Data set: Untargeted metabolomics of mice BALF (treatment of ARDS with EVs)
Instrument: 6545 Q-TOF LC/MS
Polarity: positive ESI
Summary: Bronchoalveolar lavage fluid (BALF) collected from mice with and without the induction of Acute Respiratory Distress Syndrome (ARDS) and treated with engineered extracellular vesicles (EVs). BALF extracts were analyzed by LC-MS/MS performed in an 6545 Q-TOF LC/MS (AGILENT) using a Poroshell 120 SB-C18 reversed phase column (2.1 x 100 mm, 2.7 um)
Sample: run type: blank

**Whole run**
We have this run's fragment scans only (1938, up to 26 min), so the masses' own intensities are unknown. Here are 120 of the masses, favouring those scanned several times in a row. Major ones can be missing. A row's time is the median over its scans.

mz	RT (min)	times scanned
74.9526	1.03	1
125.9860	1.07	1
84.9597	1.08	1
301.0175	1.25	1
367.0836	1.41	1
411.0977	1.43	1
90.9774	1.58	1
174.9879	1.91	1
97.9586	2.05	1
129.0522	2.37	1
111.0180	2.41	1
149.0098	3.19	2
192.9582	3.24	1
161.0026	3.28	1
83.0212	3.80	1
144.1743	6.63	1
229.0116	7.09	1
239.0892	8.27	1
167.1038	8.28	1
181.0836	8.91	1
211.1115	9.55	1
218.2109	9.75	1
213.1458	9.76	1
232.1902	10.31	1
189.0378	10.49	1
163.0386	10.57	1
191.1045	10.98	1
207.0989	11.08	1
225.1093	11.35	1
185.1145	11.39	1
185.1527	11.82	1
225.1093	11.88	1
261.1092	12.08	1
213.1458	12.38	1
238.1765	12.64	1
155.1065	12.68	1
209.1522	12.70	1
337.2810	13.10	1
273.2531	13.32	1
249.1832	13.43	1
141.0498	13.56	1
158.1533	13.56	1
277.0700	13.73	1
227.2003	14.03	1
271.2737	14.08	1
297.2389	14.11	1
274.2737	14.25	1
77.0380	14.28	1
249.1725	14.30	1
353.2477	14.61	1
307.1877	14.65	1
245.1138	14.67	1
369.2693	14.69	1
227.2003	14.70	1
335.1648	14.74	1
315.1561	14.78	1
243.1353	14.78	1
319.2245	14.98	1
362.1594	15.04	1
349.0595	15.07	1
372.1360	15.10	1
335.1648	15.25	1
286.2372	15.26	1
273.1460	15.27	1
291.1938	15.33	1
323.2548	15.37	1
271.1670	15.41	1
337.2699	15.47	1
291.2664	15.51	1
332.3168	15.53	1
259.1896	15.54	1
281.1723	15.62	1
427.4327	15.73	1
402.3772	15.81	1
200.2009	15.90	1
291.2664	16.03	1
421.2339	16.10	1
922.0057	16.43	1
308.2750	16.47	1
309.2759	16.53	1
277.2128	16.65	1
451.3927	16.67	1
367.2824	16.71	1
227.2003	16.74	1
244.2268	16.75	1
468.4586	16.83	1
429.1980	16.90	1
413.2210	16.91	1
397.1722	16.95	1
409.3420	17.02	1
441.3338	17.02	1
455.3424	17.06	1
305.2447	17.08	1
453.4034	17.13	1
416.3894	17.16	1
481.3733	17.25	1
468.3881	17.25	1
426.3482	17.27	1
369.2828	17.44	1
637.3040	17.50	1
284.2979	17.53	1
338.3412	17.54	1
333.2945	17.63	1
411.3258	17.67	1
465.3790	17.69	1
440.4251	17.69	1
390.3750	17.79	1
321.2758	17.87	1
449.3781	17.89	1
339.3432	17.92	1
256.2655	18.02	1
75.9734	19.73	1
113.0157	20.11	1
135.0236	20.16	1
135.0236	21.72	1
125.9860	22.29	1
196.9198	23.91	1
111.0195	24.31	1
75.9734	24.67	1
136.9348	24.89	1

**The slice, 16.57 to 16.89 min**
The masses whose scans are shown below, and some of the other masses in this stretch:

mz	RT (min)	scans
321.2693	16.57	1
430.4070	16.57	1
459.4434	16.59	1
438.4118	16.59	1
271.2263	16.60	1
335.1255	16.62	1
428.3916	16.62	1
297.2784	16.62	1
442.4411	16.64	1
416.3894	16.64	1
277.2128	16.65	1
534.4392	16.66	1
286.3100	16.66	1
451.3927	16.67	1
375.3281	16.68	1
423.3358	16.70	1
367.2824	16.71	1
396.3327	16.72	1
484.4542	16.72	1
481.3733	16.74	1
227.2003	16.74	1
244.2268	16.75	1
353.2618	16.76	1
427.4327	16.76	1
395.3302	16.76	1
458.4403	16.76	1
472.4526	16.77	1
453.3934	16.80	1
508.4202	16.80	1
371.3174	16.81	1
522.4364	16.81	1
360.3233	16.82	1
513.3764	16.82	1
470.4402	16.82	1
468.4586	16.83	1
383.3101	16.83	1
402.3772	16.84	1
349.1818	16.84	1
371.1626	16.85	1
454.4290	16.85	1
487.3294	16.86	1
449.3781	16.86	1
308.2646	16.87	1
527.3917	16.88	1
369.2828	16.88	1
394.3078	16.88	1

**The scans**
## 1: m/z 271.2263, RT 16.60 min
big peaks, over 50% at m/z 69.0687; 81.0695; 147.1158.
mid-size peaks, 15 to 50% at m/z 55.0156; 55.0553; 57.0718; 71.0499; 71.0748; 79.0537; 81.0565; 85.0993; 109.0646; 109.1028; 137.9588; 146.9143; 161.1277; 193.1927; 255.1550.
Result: Best ion formula, uncertain: C16H31O3+. Some main peaks are unassigned, so the spectrum may be mixed.

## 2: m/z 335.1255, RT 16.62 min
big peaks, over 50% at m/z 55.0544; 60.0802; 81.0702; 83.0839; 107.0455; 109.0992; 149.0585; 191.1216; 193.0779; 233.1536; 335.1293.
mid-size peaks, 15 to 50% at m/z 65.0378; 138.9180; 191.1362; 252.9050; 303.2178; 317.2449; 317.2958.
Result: The ion is C19H20NaO4+. Another ion of the same compound would help confirm this.

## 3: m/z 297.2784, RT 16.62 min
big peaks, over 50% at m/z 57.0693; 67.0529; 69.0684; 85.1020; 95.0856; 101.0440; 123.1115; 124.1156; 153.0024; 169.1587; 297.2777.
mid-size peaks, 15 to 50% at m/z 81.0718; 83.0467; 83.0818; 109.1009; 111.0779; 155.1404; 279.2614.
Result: Likely the lipid FA 19:1 (C19H36O2, [M+H]+). Some main peaks are unassigned, so the spectrum may be mixed.

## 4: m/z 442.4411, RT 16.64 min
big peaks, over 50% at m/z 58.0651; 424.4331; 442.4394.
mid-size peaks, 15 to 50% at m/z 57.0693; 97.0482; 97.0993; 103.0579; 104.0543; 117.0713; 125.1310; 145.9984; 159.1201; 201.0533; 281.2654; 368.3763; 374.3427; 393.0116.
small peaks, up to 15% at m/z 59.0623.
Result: No confident match or formula.

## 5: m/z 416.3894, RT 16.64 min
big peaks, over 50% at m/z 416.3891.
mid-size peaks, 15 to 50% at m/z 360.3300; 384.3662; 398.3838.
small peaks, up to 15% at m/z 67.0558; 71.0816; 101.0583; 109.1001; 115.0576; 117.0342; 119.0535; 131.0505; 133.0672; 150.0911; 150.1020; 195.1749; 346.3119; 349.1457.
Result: Best ion formula, uncertain: C28H50NO+.

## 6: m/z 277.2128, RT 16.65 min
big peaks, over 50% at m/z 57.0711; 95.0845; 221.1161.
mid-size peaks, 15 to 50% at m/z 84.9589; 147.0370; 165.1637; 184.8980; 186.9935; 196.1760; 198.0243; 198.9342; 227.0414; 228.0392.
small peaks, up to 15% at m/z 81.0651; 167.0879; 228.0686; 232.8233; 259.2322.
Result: Unknown.

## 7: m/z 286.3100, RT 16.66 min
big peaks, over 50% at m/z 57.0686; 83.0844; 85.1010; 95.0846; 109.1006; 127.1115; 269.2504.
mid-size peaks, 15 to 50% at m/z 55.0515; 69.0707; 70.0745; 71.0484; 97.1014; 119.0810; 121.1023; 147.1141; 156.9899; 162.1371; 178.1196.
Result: Unassigned.

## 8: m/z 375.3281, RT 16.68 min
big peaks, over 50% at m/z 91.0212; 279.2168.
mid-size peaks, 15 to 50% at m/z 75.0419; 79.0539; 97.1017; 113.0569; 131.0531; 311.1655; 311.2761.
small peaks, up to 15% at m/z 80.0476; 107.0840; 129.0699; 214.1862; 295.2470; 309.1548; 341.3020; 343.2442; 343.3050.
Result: No confident match or formula.

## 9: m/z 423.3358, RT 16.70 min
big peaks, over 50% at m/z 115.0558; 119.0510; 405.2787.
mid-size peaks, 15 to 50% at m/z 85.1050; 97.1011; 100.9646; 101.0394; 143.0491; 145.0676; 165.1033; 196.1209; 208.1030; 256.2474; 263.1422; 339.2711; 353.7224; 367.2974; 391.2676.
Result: Unassigned.

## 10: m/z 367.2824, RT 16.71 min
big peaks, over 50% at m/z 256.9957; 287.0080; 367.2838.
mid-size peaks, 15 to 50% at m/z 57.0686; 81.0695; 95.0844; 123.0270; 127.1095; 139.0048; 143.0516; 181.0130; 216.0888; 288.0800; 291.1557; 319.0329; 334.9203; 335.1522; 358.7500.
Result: No annotation.

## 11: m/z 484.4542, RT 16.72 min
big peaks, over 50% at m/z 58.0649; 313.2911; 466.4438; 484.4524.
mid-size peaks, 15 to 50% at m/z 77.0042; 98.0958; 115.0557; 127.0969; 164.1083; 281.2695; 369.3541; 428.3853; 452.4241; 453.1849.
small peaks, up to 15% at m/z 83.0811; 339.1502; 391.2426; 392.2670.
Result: Best ion formula, uncertain: C33H58NO+.

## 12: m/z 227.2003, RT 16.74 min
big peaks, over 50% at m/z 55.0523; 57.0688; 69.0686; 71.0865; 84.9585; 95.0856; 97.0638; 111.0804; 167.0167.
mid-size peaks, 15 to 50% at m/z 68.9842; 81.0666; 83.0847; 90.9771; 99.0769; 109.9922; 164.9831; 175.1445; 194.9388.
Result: The ion is C14H27O2+.

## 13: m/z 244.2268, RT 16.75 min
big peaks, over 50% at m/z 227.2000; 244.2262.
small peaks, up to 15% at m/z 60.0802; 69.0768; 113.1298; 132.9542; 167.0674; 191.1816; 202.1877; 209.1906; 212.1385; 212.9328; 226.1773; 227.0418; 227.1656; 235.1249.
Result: Best ion formula, uncertain: C14H30NO2+. (p = 0.88).
Fragment ions: 60.0802: C3H10N+ (loss of C11H20O2); 227.2000: C14H27O2+ (loss of NH3); 244.2262: C14H30NO2+ precursor

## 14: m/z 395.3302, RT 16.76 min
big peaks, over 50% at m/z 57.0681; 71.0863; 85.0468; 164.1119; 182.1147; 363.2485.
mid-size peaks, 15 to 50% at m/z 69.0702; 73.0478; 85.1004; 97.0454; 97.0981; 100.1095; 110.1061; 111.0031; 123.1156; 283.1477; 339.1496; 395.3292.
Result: Unknown.

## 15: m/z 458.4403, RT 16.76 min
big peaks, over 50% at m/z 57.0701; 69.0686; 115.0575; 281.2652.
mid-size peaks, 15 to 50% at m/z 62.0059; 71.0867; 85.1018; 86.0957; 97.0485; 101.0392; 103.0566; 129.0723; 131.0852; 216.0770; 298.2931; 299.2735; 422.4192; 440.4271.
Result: Mass differences fit H2O to 440.4271, 2 H2O to 422.4192.

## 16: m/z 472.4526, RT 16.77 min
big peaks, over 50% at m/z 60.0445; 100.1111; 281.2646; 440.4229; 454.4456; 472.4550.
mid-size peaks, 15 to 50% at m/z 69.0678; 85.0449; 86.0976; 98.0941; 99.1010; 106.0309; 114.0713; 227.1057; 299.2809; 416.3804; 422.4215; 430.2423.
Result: Mass differences fit CH4O to 440.4229.

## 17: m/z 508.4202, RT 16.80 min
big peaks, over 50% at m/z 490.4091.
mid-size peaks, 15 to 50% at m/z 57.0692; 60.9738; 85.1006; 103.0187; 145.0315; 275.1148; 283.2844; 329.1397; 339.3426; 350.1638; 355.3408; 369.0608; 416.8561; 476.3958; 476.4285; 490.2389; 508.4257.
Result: Candidate ion formulas, none certain: C31H58NO2S+ 0.63. The first would be C31H57NO2S as [M+H]+. Assuming C31H58NO2S+: assigned product ions: 490.4091 C31H56NOS+, 476.3958 C30H54NOS+, 355.3408 C23H47S+, 145.0315 C6H9O2S+, 85.1006 C6H13+, 60.9738 CHOS+, 57.0692 C4H9+. Mass differences fit H2O to 490.4091, CH4O to 476.3958.

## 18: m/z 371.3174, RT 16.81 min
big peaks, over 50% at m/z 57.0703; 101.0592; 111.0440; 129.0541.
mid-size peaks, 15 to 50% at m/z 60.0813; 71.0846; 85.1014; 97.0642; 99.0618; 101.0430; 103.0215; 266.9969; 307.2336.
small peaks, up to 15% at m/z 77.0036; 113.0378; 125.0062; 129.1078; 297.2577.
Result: The ion is C22H43O4+. (p = 0.99).
Fragment ions: 57.0703: C4H9+; 71.0846: C5H11+; 85.1014: C6H13+; 97.0642: C6H9O+; 101.0592: C5H9O2+; 111.0440: C6H7O2+; 129.0541: C6H9O3+

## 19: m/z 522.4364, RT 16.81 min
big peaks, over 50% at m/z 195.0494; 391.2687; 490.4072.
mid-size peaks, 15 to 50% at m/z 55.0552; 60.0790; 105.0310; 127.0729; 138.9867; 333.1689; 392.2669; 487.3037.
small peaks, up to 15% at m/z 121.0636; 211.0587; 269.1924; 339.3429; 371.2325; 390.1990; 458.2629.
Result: Mass differences fit CH4O to 490.4072.

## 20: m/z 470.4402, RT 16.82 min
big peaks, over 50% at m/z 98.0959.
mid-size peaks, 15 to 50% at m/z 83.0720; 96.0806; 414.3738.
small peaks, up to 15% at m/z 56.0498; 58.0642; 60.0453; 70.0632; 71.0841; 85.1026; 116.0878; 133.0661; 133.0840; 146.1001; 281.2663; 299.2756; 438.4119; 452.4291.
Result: Candidate ion formulas, none certain: C32H56NO+ 0.83; C29H60NOS+ 0.17. The first would be C32H55NO as [M+H]+. Assuming C32H56NO+: assigned product ions: 452.4291 C32H54N+, 438.4119 C31H52N+, 414.3738 C28H48NO+, 299.2756 C22H35+, 98.0959 C6H12N+, 96.0806 C6H10N+, 85.1026 C6H13+, 60.0453 C2H6NO+, 58.0642 C3H8N+.

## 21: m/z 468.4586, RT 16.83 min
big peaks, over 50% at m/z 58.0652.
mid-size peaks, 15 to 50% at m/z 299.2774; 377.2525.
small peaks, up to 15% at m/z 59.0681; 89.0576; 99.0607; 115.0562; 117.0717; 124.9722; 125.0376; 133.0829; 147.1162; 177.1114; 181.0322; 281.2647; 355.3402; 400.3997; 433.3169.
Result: Candidate ion formulas, none certain: C33H58N+ 0.18.

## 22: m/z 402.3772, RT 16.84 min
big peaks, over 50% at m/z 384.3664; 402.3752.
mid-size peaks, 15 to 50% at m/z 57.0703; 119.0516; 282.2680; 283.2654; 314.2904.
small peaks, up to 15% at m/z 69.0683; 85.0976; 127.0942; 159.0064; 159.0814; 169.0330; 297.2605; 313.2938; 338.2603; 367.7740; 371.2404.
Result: Candidate ion formulas, none certain: C24H52NOS+ 0.15. Mass differences fit H2O to 384.3664.

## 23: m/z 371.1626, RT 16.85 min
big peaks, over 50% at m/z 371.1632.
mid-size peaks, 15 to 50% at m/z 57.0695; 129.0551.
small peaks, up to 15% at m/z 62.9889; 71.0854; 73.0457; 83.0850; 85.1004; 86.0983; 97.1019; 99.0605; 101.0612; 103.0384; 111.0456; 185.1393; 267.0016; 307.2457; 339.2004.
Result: No confident match or formula.

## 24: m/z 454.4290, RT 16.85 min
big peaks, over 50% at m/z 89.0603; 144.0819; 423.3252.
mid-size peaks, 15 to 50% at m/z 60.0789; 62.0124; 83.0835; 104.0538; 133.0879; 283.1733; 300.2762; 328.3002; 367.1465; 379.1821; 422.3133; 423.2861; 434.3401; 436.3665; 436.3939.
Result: No annotation.

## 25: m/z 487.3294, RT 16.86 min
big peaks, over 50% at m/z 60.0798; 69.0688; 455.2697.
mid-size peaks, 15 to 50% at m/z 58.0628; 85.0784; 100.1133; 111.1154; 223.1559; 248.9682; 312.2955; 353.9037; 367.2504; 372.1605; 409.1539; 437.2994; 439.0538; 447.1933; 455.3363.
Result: Unknown.

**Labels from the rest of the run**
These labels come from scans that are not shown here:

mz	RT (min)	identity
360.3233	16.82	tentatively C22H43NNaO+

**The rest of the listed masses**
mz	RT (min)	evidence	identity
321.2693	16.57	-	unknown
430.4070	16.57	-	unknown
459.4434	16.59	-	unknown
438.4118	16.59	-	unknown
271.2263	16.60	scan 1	tentatively C16H31O3+ (the spectrum may be mixed)
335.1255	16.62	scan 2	probably C19H20NaO4+
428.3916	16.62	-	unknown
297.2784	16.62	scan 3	likely FA 19:1, C19H36O2 [M+H]+ (the spectrum may be mixed)
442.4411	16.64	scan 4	unknown
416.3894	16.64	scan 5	tentatively C28H50NO+
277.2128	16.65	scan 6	unknown
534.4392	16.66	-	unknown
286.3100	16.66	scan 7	unknown
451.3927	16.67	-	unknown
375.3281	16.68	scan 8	unknown
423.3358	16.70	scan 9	unknown
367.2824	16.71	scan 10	unknown
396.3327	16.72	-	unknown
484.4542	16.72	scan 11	tentatively C33H58NO+
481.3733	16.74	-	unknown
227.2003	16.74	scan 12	probably C14H27O2+
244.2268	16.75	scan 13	tentatively C14H30NO2+
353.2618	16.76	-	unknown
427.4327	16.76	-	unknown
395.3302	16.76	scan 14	unknown
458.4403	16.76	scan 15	unknown
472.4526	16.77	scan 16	unknown
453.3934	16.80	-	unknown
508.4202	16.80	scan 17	unknown
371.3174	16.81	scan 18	C22H43O4+
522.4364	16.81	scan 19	unknown
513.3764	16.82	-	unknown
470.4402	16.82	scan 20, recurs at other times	unknown (perhaps background, or a peak's tail)
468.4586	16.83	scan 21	unknown
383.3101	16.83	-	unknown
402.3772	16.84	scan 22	unknown
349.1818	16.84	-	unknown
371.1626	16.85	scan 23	unknown
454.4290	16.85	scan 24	unknown
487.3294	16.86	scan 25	unknown
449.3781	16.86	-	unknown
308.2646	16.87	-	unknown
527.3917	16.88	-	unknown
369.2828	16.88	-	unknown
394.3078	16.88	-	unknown